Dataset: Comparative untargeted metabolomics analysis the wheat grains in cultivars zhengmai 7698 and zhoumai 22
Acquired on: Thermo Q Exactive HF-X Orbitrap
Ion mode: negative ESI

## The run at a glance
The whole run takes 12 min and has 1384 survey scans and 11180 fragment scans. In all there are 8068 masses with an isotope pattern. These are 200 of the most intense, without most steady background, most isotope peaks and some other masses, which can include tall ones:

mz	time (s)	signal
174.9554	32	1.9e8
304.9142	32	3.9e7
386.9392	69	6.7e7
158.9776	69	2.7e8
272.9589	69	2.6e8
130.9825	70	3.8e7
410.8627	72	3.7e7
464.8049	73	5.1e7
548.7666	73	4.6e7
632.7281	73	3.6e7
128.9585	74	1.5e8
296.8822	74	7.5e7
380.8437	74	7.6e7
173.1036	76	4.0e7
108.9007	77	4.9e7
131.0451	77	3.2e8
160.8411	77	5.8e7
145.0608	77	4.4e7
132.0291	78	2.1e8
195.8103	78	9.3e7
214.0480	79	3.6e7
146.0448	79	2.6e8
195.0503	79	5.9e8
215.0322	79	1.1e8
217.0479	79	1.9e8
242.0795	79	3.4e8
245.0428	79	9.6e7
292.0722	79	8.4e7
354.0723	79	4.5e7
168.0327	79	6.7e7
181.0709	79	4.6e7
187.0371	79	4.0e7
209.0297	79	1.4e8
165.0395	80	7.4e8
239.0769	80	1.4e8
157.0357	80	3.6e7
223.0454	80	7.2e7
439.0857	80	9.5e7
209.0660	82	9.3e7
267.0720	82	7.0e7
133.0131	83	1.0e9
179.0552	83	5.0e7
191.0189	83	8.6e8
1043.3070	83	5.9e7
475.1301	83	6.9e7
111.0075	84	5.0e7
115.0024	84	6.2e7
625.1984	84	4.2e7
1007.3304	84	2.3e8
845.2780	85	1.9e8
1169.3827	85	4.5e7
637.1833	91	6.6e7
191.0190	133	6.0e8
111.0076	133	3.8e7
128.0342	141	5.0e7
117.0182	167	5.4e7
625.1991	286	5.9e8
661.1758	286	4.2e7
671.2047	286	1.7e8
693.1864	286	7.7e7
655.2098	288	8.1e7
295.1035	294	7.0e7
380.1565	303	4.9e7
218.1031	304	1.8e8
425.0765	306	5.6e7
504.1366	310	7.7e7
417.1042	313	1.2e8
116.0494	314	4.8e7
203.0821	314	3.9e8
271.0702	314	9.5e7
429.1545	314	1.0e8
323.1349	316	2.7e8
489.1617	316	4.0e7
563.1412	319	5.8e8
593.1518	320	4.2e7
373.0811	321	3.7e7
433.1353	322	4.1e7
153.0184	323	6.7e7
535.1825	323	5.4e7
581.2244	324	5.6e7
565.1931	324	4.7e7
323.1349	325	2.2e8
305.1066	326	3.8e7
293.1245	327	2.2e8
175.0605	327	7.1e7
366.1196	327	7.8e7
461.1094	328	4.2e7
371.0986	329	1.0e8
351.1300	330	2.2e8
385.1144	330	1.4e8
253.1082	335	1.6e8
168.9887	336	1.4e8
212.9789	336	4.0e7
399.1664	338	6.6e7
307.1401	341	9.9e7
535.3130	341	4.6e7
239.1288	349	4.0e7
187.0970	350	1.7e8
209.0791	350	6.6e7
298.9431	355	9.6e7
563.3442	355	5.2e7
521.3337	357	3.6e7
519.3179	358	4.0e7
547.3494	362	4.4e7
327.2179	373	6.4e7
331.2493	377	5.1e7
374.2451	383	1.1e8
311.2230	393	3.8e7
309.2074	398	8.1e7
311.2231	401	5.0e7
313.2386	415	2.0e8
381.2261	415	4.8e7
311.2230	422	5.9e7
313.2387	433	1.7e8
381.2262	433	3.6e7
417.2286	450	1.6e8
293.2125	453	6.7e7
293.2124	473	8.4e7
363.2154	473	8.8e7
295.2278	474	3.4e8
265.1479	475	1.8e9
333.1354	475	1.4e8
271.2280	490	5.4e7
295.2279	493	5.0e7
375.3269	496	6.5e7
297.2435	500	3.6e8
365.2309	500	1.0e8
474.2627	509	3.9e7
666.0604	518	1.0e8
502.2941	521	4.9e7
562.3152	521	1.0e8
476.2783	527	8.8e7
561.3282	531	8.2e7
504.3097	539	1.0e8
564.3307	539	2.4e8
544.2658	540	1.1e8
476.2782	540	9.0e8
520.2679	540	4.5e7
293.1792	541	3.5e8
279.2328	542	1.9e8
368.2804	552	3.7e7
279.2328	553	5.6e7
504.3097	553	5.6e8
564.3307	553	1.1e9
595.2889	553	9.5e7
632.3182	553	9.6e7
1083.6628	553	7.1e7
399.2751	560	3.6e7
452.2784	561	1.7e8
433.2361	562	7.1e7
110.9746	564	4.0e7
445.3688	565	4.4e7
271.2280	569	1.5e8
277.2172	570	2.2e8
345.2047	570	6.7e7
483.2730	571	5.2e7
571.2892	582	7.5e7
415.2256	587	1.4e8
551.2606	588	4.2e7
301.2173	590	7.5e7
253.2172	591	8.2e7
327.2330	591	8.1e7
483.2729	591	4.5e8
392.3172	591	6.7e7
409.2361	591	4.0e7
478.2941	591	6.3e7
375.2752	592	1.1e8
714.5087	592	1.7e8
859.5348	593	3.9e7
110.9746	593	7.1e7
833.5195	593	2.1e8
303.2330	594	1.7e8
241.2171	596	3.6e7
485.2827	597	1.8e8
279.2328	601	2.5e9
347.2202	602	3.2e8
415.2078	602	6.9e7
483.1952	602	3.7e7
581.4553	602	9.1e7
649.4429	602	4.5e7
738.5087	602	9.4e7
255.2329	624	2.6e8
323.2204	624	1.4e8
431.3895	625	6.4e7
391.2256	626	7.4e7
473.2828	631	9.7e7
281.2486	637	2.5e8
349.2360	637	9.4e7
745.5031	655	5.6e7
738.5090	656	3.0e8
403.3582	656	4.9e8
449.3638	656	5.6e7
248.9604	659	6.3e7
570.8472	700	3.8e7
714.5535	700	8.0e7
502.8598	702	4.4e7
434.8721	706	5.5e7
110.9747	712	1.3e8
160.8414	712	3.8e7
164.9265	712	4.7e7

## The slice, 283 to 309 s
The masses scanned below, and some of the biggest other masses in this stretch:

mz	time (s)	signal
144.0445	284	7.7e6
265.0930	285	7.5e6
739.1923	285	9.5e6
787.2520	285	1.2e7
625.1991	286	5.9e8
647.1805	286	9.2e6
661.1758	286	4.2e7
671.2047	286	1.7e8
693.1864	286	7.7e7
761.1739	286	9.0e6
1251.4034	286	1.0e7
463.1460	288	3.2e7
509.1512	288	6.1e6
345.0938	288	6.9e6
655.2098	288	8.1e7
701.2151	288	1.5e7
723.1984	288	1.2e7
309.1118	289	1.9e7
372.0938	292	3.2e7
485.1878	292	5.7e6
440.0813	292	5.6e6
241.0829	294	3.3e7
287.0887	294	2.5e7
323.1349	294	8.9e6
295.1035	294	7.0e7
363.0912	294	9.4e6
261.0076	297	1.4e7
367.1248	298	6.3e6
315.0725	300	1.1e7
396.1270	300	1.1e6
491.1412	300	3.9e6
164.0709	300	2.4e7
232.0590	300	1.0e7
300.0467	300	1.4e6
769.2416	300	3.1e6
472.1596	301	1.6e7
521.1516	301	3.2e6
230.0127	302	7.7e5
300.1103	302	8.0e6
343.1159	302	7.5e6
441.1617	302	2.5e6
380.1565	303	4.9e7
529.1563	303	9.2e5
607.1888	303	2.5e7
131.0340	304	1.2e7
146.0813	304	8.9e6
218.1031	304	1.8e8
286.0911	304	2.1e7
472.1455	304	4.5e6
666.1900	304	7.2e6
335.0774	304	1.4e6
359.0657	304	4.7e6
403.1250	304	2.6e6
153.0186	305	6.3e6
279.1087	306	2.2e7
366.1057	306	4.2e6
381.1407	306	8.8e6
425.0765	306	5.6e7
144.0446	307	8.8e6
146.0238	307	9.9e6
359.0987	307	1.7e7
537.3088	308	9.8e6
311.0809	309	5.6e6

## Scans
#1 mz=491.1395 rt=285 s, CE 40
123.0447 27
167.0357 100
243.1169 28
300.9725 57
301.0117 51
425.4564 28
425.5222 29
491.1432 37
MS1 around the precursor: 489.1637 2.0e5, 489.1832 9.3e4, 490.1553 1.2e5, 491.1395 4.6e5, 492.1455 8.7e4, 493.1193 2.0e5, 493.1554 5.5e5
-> Composition C20H27O14-; not identified further. A better scan would help confirm this.

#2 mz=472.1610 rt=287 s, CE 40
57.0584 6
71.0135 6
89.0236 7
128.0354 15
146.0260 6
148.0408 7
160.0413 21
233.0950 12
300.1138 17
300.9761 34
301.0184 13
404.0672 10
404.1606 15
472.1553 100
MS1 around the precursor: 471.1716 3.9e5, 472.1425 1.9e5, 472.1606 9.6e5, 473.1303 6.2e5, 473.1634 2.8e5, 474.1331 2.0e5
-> Likely metal adduct ion.

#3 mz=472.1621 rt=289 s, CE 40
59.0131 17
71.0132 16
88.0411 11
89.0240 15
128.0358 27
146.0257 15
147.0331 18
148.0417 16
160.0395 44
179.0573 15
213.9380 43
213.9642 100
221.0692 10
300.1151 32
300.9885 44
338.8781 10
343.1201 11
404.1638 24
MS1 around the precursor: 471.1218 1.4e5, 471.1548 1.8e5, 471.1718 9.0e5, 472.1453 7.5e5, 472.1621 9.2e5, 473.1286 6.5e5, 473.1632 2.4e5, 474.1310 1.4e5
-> No formula scored well. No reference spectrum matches.

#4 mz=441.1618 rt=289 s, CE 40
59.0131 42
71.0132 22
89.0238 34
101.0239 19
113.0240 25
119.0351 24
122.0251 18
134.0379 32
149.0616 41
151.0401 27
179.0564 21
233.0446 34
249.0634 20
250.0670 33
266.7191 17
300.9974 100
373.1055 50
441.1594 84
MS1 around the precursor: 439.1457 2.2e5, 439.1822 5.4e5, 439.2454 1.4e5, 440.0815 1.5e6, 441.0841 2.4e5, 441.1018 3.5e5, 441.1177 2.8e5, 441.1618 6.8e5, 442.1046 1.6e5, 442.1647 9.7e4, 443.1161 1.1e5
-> Ion formula probably C17H29O13-. The spectrum may be mixed.

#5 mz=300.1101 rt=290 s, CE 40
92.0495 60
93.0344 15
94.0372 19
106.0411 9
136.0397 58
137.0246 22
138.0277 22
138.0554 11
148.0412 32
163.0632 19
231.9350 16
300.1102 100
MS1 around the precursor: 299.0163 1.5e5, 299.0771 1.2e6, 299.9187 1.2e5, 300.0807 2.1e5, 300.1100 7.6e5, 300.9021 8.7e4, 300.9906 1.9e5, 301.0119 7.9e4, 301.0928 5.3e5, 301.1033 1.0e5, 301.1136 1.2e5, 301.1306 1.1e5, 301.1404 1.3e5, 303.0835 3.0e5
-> Losses from the precursor: C6H10O5 to 138.0554. No formula scored well. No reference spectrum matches.

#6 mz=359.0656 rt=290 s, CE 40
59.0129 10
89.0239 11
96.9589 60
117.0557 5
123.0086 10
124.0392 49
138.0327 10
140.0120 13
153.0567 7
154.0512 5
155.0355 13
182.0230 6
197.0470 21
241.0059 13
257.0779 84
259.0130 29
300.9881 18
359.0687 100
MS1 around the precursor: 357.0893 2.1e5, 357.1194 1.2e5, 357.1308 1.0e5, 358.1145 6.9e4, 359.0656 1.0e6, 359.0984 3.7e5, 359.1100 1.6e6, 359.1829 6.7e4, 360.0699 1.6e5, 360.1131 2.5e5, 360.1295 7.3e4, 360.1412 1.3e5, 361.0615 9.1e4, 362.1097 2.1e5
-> No formula scored well. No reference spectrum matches. The spectrum may be mixed.

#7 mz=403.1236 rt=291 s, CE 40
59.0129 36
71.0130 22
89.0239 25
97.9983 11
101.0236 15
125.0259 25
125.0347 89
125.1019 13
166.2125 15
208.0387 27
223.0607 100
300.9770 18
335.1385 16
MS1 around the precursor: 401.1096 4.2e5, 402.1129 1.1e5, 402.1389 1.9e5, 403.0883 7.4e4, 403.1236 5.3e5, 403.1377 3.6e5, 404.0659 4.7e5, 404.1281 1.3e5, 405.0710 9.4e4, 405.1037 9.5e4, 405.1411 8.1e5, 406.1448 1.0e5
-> Composition C17H23O11-; not identified further. A better scan would help confirm this.

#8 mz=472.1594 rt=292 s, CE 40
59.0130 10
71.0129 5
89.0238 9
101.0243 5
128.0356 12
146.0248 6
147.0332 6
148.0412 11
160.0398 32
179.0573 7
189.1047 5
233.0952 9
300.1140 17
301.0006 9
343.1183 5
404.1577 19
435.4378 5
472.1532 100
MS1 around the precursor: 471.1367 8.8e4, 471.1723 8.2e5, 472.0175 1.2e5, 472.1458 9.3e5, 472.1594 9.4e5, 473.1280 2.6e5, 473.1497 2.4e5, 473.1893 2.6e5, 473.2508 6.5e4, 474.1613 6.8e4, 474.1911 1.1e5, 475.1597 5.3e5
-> Likely metal adduct ion. The spectrum may be mixed.

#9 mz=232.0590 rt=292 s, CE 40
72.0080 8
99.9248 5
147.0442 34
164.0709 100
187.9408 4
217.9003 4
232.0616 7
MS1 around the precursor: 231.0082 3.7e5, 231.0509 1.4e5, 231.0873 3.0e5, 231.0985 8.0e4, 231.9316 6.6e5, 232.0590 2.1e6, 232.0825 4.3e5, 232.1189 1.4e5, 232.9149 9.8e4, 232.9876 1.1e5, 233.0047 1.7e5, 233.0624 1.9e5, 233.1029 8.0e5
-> [M-H+HCOONa]- of C9H11NO2, probably Phenylalanine, NC(Cc1ccccc1)C(=O)O. Likely class: Carboxylic acids and derivatives. Another ion of the same compound would help confirm this.
Peak assignments: 72.0080: C2H2NO2-; 147.0442: C9H7O2- (*C(Cc1ccccc1)C(=O)O); 164.0709: C9H10NO2- (loss of CHNaO2)

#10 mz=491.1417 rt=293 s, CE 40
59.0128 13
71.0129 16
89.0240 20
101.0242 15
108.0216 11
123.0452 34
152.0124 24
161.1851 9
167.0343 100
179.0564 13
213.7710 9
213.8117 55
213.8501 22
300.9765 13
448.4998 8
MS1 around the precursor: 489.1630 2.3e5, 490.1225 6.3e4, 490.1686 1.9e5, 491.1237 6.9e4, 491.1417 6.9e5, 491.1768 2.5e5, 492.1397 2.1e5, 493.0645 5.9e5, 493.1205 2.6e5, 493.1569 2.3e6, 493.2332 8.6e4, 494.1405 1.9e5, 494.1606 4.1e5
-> Composition C20H27O14-; not identified further. A better scan would help confirm this.
Peak assignments: 59.0128: C2H3O2-; 71.0129: C3H3O2-; 89.0240: C3H5O3-; 101.0242: C4H5O3-; 108.0216: C6H4O2-•; 123.0452: C7H7O2-; 167.0343: C8H7O4-

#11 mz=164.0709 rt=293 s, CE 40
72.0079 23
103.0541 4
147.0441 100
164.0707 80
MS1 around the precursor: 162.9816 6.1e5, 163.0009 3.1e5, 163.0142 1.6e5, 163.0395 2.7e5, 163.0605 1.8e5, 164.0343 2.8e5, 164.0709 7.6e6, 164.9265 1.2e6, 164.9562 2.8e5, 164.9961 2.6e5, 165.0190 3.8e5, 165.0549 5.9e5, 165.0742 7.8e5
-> Comes out with scan 9, and the two masses fit one molecule, C9H11NO2, as [M-H+HCOONa]- there and [M-H]- here. C9H11NO2, seen as [M-H]-; assigned to Phenylalanine, NC(Cc1ccccc1)C(=O)O. Likely class: Carboxylic acids and derivatives.
Peak assignments: 72.0079: C2H2NO2- (loss of C7H8); 103.0541: C8H7- (loss of CH3NO2); 147.0441: C9H7O2- (loss of NH3); 164.0707: precursor
Possible structures for C9H11NO2 [M-H]- (probability): Phenylalanine, NC(Cc1ccccc1)C(=O)O, p=0.97; other, p=0.03

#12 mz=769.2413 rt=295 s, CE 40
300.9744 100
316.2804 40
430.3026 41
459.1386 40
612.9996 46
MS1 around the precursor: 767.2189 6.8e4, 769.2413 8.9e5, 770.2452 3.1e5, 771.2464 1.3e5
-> Ion formula probably C31H45O22-. Another ion of the same compound would help confirm this. Some main peaks are unassigned, so the spectrum may be mixed.

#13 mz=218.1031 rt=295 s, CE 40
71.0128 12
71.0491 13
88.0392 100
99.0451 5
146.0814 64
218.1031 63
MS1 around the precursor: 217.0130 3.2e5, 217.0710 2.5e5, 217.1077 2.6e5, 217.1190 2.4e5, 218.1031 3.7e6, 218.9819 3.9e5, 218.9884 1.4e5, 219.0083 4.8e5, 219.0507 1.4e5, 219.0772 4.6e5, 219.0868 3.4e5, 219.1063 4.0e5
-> [M-H]- of pantothenic acid (C9H17NO5); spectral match. CC(C)(CO)C(O)C(=O)NCCC(=O)O. Compound class: Organic oxygen compounds / Organooxygen compounds.
Peak assignments: 71.0128: C3H3O2-; 71.0491: C4H7O- (*C(C)(C)CO); 88.0392: C3H6NO2-; 99.0451: C5H7O2-; 146.0814: C6H12NO3- (*NC(=O)C(O)C(C)(C)CO); 218.1031: precursor

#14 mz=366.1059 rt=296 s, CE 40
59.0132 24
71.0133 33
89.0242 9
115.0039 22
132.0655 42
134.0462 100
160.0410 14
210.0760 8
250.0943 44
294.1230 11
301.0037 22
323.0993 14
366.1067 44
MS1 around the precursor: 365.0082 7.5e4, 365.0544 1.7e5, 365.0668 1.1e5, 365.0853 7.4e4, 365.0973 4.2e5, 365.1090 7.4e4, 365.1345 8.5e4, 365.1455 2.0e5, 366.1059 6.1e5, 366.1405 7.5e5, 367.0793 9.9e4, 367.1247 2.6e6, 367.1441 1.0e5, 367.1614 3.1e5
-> Composition C14H16N5O7-; not identified further. Likely class: Purine nucleosides.
Peak assignments: 59.0132: C2H3O2-; 71.0133: C3H3O2-; 89.0242: C3H5O3-; 115.0039: C4H3O4-; 132.0655: C5H10NO3-; 134.0462: C5H4N5-; 210.0760: C10H12NO4-; 250.0943: C12H14N2O4-•; 366.1067: precursor

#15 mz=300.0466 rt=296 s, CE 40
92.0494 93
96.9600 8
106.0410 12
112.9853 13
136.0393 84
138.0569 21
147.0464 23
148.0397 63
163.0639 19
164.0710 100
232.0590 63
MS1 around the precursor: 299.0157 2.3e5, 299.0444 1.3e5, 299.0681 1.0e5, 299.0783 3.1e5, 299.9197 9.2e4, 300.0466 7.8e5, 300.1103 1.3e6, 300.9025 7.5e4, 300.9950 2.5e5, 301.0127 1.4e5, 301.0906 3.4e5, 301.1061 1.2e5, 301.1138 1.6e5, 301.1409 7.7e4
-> Candidate ion formulas, none certain: C10H10N3O8-, score 0.18. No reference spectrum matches. The spectrum may be mixed.

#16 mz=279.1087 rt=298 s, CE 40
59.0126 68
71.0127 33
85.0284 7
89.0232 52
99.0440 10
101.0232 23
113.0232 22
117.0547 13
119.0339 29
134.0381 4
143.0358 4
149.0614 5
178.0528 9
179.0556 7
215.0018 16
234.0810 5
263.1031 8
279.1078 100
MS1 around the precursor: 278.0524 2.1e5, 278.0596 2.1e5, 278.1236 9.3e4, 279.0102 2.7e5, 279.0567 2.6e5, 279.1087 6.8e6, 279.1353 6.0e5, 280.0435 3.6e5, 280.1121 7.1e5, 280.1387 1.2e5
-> Composition C11H19O8-; not identified further.
Peak assignments: 59.0126: C2H3O2-; 71.0127: C3H3O2-; 85.0284: C4H5O2-; 89.0232: C3H5O3-; 99.0440: C5H7O2-; 101.0232: C4H5O3-; 113.0232: C5H5O3-; 117.0547: C5H9O3-; 119.0339: C4H7O4-; 179.0556: C6H11O6-; 279.1078: precursor

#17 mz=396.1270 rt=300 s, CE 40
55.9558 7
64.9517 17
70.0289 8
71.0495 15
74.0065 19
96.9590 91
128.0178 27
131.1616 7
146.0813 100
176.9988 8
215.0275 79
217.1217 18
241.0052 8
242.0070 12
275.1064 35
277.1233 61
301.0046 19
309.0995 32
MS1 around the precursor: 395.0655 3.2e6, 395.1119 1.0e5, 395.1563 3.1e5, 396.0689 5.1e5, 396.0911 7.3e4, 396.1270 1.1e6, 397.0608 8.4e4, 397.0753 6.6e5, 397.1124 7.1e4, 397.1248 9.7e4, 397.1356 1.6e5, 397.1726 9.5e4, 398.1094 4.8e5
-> No formula scored well. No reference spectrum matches.

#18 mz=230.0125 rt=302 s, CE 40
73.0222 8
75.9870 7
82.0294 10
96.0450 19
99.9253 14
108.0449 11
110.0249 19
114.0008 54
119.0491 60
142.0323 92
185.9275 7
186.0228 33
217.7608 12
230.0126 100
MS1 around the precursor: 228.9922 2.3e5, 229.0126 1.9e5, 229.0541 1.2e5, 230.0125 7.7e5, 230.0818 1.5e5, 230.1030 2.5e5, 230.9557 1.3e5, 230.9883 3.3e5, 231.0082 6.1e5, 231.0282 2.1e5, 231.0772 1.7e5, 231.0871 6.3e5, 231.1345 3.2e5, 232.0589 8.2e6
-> [M-H]- of C8H9NO5S; best candidate, uncertain: O=C(O)C1CSC2(C(=O)O)CCC(=O)N12. Likely class: Carboxylic acids and derivatives.
Peak assignments: 82.0294: C4H4NO-; 96.0450: C5H6NO-; 108.0449: C6H6NO-; 110.0249: C5H4NO2-; 114.0008: C4H4NOS-; 119.0491: C8H7O-; 142.0323: C6H8NOS- (loss of C2O4); 186.0228: C7H8NO3S- (loss of CO2); 230.0126: precursor
Possible structures for C8H9NO5S [M-H]- (probability): O=C(O)C1CSC2(C(=O)O)CCC(=O)N12, p=0.50; other, p=0.50

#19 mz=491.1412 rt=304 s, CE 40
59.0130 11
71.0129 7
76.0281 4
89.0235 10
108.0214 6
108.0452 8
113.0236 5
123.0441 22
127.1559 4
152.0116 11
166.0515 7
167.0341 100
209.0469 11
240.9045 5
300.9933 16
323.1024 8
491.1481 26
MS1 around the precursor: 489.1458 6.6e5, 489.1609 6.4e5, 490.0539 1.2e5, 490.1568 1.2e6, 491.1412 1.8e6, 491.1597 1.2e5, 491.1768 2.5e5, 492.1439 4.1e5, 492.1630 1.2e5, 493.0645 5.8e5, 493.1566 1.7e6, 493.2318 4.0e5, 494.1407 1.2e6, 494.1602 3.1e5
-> Composition C20H27O14-; not identified further. A better scan would help confirm this.
Peak assignments: 59.0130: C2H3O2-; 71.0129: C3H3O2-; 89.0235: C3H5O3-; 113.0236: C5H5O3-; 123.0441: C7H7O2-; 167.0341: C8H7O4-

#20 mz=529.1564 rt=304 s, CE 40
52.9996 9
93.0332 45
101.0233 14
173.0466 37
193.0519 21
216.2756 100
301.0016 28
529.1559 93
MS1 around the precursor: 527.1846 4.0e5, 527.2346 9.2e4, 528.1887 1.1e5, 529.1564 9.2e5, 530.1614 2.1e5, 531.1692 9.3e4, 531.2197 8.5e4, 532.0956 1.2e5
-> Ion formula probably C23H29O14-. A better scan would help confirm this.

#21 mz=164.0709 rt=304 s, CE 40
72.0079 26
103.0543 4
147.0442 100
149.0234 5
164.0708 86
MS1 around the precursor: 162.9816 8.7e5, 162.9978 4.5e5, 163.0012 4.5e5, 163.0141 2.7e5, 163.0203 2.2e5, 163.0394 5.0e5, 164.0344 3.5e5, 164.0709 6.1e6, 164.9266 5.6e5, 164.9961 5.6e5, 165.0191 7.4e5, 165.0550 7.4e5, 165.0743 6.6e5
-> Appears at about the same time as scan 9, and the two masses fit one molecule, C9H11NO2, as [M-H+HCOONa]- there and [M-H]- here. C9H11NO2, seen as [M-H]-; assigned to Phenylalanine, NC(Cc1ccccc1)C(=O)O. Likely class: Carboxylic acids and derivatives.
Peak assignments: 72.0079: C2H2NO2- (loss of C7H8); 103.0543: C8H7- (loss of CH3NO2); 147.0442: C9H7O2- (loss of NH3); 164.0708: precursor
Possible structures for C9H11NO2 [M-H]- (probability): Phenylalanine, NC(Cc1ccccc1)C(=O)O, p=0.96; other, p=0.04

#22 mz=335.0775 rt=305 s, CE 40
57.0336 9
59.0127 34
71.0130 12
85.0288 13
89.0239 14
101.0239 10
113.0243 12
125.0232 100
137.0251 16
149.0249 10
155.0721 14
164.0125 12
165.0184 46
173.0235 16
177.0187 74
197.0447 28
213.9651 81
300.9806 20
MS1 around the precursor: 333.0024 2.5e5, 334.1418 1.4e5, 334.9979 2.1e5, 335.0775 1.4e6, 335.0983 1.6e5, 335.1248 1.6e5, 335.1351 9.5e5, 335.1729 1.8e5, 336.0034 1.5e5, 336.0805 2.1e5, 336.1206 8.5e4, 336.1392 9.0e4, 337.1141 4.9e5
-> Ion formula probably C16H15O8-. The spectrum may be mixed.
Peak assignments: 57.0336: C3H5O-; 59.0127: C2H3O2-; 71.0130: C3H3O2-; 85.0288: C4H5O2-; 89.0239: C3H5O3-; 101.0239: C4H5O3-; 113.0243: C5H5O3-; 125.0232: C6H5O3-; 165.0184: C8H5O4-; 177.0187: C9H5O4-; 197.0447: C9H9O5-

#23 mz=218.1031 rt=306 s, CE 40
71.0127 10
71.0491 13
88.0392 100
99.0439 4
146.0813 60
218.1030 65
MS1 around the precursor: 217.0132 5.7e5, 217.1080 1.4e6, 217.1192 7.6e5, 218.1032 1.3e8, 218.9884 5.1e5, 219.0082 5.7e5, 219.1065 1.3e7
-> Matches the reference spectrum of pantothenic acid. Formula C9H17NO5, ion [M-H]-, structure CC(C)(CO)C(O)C(=O)NCCC(=O)O. Compound class: Organic oxygen compounds / Organooxygen compounds.
Peak assignments: 71.0127: C3H3O2-; 71.0491: C4H7O- (*C(C)(C)CO); 88.0392: C3H6NO2-; 99.0439: C5H7O2-; 146.0813: C6H12NO3- (*NC(=O)C(O)C(C)(C)CO); 218.1030: precursor

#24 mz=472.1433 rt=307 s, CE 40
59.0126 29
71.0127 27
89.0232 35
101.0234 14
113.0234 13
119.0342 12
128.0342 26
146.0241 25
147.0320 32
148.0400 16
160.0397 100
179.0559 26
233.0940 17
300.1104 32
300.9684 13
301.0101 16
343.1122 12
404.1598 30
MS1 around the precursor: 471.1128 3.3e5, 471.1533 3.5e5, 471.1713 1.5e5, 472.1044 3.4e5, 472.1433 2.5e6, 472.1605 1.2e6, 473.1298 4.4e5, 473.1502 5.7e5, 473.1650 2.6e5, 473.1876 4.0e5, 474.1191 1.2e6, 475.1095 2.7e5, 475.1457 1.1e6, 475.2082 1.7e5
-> No formula scored well. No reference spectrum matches.

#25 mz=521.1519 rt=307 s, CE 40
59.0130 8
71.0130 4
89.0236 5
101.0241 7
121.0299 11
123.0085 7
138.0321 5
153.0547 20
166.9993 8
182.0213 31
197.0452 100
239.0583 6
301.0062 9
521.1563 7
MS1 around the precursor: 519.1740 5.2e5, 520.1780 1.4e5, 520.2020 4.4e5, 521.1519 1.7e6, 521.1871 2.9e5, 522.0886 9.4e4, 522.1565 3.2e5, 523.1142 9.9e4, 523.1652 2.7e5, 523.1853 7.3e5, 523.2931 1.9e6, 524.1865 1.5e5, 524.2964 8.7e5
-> Composition C21H29O15-; not identified further. Likely class: Tannins.
Peak assignments: 59.0130: C2H3O2-; 71.0130: C3H3O2-; 89.0236: C3H5O3-; 101.0241: C4H5O3-; 153.0547: C8H9O3-; 182.0213: C8H6O5-•; 197.0452: C9H9O5-

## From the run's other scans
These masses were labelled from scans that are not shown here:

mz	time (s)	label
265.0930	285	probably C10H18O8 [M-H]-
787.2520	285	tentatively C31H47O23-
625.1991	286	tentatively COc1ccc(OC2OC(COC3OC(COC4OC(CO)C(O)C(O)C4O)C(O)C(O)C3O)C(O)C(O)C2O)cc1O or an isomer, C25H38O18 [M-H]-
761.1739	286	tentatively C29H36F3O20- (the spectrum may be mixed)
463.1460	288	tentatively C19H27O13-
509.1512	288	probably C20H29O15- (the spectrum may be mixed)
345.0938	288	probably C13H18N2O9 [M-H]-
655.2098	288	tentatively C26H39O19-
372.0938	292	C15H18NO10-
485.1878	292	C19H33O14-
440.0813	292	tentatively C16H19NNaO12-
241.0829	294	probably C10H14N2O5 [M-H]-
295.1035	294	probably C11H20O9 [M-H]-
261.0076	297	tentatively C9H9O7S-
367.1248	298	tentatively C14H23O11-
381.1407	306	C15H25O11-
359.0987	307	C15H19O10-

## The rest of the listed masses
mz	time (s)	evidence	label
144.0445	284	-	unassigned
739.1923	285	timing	probably [M+CF3COO]- of the molecule that gives 625.1991 (C25H38O18)
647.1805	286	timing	probably [M+Na-2H]- of the molecule that gives 625.1991 (C25H38O18)
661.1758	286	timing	probably [M+Cl]- of the molecule that gives 625.1991 (C25H38O18)
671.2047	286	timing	probably [M+HCOO]- of the molecule that gives 625.1991 (C25H38O18)
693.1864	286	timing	probably [M-H+HCOONa]- of the molecule that gives 625.1991 (C25H38O18)
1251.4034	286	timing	probably [2M-H]- of the molecule that gives 625.1991 (C25H38O18)
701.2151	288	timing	probably [M+HCOO]- of the molecule that gives 655.2098 (tentatively C26H40O19)
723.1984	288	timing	probably [M-H+HCOONa]- of the molecule that gives 655.2098 (tentatively C26H40O19)
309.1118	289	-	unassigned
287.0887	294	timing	probably [M+HCOO]- of the molecule that gives 241.0829 (C10H14N2O5)
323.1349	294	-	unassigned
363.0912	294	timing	probably [M-H+HCOONa]- of the molecule that gives 295.1035 (C11H20O9)
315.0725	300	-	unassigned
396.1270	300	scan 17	unassigned
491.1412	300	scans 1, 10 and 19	probably C20H27O14-
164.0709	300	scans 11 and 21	Phenylalanine, C9H11NO2 [M-H]-
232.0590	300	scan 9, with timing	probably [M-H+HCOONa]- of the molecule that gives 164.0709 (Phenylalanine)
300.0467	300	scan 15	unassigned
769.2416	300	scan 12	tentatively C31H45O22- (the spectrum may be mixed)
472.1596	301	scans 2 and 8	probably a metal adduct ion
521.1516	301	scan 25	C21H29O15-
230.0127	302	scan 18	tentatively O=C(O)C1CSC2(C(=O)O)CCC(=O)N12, C8H9NO5S [M-H]-
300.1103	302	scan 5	unassigned
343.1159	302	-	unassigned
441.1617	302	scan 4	tentatively C17H29O13- (the spectrum may be mixed)
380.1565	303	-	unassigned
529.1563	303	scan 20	tentatively C23H29O14-
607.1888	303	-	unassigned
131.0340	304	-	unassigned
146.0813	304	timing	probably an in-source fragment of the molecule that gives 218.1031 (putatively pantothenic acid)
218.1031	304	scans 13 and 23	putatively pantothenic acid, C9H17NO5 [M-H]-
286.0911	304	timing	probably [M-H+HCOONa]- of the molecule that gives 218.1031 (putatively pantothenic acid)
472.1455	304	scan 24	unassigned
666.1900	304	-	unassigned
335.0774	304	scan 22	tentatively C16H15O8- (the spectrum may be mixed)
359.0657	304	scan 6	unassigned
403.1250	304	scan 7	probably C17H23O11-
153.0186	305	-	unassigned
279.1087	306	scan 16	C11H19O8-
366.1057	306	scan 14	C14H16N5O7-
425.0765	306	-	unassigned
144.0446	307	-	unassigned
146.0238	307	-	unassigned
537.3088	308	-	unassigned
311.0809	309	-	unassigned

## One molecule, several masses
- At 286 s, 7 masses probably come from one molecule, tentatively COc1ccc(OC2OC(COC3OC(COC4OC(CO)C(O)C(O)C4O)C(O)C(O)C3O)C(O)C(O)C2O)cc1O or an isomer (C25H38O18): 625.1991 [M-H]-, 671.2047 [M+HCOO]-, 661.1758 [M+Cl]-, 647.1805 [M+Na-2H]-, 693.1864 [M-H+HCOONa]-, 739.1923 [M+CF3COO]- and 1251.4034 [2M-H]-.
- At 288 s, 3 masses probably come from one molecule, C26H40O19: 655.2098 [M-H]-, 701.2151 [M+HCOO]- and 723.1984 [M-H+HCOONa]-.
- At 294 s, 2 masses probably come from one molecule, C10H14N2O5: 241.0829 [M-H]- and 287.0887 [M+HCOO]-.
- At 294 s, 2 masses probably come from one molecule, C11H20O9: 295.1035 [M-H]- and 363.0912 [M-H+HCOONa]-.
- At 300 s, 2 masses probably come from one molecule, Phenylalanine (C9H11NO2): 164.0709 [M-H]- and 232.0590 [M-H+HCOONa]-.
- At 304 s, 3 masses probably come from one molecule, putatively pantothenic acid (C9H17NO5): 218.1031 [M-H]-, 286.0911 [M-H+HCOONa]- and 146.0813 fragment.